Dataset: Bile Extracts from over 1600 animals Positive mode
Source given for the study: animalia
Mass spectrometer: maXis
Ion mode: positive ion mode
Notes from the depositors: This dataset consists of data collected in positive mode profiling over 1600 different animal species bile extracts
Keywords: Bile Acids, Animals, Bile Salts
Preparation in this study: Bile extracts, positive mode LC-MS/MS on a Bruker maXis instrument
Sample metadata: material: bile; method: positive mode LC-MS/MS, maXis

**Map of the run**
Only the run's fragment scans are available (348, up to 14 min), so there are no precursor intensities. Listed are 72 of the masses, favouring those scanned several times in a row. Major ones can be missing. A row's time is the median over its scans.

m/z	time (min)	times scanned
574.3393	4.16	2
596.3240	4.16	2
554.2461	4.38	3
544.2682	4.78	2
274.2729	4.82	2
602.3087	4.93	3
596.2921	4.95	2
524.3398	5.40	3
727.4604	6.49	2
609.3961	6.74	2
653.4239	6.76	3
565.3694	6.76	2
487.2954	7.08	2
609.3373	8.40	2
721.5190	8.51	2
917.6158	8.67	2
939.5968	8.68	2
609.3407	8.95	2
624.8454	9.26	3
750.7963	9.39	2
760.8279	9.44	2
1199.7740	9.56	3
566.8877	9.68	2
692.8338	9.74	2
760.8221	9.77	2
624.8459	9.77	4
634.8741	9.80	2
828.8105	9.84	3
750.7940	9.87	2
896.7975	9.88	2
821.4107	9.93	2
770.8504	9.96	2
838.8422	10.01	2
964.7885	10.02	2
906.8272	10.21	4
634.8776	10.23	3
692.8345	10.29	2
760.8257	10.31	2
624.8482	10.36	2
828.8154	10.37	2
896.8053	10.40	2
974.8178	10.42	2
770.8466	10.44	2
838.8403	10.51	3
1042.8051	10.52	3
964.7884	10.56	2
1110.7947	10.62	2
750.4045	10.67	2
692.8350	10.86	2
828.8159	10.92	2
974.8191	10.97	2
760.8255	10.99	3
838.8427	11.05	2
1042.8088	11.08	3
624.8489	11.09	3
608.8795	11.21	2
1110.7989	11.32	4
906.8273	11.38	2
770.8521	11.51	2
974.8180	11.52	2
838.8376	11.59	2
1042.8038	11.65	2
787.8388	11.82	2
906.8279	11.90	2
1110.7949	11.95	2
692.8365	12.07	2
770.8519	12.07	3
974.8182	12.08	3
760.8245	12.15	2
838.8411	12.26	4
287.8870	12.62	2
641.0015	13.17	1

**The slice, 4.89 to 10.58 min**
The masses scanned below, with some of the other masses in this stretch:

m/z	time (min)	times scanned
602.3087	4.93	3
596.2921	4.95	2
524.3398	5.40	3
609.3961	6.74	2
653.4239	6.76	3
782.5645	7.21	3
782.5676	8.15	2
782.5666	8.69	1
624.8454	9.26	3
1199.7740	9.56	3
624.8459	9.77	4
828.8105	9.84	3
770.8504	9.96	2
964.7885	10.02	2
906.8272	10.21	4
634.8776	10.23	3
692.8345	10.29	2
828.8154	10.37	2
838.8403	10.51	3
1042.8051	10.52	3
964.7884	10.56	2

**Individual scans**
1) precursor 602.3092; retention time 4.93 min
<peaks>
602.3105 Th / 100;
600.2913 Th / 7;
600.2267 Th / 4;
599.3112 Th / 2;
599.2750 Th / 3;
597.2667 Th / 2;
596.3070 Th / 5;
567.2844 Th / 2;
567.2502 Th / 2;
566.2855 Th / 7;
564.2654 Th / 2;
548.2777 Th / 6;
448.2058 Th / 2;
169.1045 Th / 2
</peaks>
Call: Level 4: C33H38F2N7O2+.
Peaks:
  602.3105 precursor
  567.2844 C33H36FN6O2+ (H2FN lost)
  566.2855 C33H34F2N7+ (2 H2O lost)
  548.2777 C31H36F2N5O2+ (C2H2N2 lost)
  169.1045 C7H15F2O2+

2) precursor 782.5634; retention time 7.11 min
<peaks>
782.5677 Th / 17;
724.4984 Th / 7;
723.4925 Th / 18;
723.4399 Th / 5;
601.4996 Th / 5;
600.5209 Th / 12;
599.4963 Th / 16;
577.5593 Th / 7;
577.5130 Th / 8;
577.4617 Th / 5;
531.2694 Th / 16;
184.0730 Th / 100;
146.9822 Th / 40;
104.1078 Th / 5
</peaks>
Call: Composition C42H82NNaO8P+; not identified further. Estimated probability 0.97. Class: Glycerophospholipids.
Peaks:
  782.5677 precursor
  723.4925 C39H73NaO8P+ (C3H9N lost)
  577.5593 C38H73O3+
  146.9822 C2H5NaO4P+
  104.1078 C5H14NO+

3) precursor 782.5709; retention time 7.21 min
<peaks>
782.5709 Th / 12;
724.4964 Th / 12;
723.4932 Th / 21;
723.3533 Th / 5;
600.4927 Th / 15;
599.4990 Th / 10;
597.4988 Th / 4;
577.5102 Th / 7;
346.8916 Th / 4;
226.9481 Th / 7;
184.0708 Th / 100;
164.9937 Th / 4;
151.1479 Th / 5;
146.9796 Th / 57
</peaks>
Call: Composition C42H82NNaO8P+; not identified further. Estimated probability 0.97. Class: Glycerophospholipids.
Peaks:
  782.5709 precursor
  723.4932 C39H73NaO8P+ (C3H9N lost)
  151.1479 C11H19+

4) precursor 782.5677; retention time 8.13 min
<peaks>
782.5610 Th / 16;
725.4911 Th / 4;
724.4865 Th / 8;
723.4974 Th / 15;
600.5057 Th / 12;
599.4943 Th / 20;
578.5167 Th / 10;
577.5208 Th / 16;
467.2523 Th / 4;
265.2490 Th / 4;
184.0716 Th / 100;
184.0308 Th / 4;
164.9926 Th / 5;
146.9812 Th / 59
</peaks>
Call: Composition C42H82NNaO8P+; not identified further. Estimated probability 1.00.
Peaks:
  782.5610 precursor
  724.4865 C38H72NNaO8P+ (C4H10 lost)
  723.4974 C39H73NaO8P+ (C3H9N lost)
  578.5167 C36H68NO4+
  467.2523 C23H41NaO6P+
  265.2490 C16H34NaO+
  164.9926 C2H7NaO5P+
  146.9812 C2H5NaO4P+

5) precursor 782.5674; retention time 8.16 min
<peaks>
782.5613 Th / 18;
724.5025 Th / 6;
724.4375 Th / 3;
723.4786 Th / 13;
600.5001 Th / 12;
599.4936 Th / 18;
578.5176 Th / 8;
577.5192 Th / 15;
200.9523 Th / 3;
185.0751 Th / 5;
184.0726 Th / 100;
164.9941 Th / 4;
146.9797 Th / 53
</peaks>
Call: Composition C42H82NNaO8P+; not identified further. Estimated probability 0.97.

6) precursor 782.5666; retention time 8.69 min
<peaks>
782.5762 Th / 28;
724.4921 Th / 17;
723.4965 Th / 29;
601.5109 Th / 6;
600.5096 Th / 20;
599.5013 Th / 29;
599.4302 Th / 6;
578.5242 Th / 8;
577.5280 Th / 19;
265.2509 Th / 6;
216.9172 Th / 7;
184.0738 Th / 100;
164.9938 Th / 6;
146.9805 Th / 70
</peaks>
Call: Composition C42H82NNaO8P+; not identified further. Estimated probability 1.00. Class: Glycerophospholipids.
Peaks:
  724.4921 C38H72NNaO8P+ (C4H10 lost)
  723.4965 C39H73NaO8P+ (C3H9N lost)
  146.9805 C2H5NaO4P+

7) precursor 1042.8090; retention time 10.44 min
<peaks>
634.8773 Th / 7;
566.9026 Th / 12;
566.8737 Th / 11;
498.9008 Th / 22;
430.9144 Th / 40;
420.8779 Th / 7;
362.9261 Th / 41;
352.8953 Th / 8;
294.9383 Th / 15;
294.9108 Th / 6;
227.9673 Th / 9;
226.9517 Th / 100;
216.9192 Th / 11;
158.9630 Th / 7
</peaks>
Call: Probably not a sample metabolite as such: salt cluster ion, C15H11O26F6Na14+. Estimated probability 0.94.

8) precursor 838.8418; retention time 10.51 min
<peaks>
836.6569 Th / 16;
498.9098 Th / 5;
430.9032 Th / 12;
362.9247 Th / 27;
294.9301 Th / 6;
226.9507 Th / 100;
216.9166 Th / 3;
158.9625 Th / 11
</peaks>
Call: Reads as salt cluster ion. A better scan would help confirm this. Estimated probability 0.88.

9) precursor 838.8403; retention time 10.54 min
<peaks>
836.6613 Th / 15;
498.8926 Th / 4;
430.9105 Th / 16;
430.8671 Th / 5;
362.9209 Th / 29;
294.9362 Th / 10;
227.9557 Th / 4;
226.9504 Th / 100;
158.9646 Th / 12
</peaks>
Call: Reads as salt cluster ion. Estimated probability 0.89.

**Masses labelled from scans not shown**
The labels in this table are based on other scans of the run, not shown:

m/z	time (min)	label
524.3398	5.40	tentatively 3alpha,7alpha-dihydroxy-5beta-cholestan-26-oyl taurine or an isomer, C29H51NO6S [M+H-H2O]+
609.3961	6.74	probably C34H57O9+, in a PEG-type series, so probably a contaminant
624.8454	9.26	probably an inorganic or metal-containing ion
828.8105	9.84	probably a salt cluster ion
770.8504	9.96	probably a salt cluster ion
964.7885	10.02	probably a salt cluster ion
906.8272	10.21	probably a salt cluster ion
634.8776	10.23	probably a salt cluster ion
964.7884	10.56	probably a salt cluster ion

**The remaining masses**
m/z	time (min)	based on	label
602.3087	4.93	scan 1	C33H38F2N7O2+
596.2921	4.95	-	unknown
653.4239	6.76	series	probably a PEG-type polymer or detergent, in a series 44.026 Da apart in neutral mass
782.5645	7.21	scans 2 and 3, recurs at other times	C42H82NNaO8P+ (perhaps background, or a peak's tail)
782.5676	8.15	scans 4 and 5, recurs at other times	C42H82NNaO8P+ (perhaps background, or a peak's tail)
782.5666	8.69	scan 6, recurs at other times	C42H82NNaO8P+ (perhaps background, or a peak's tail)
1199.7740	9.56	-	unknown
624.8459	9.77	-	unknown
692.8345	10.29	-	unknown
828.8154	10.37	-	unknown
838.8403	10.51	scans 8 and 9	probably a salt cluster ion
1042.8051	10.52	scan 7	probably a salt cluster ion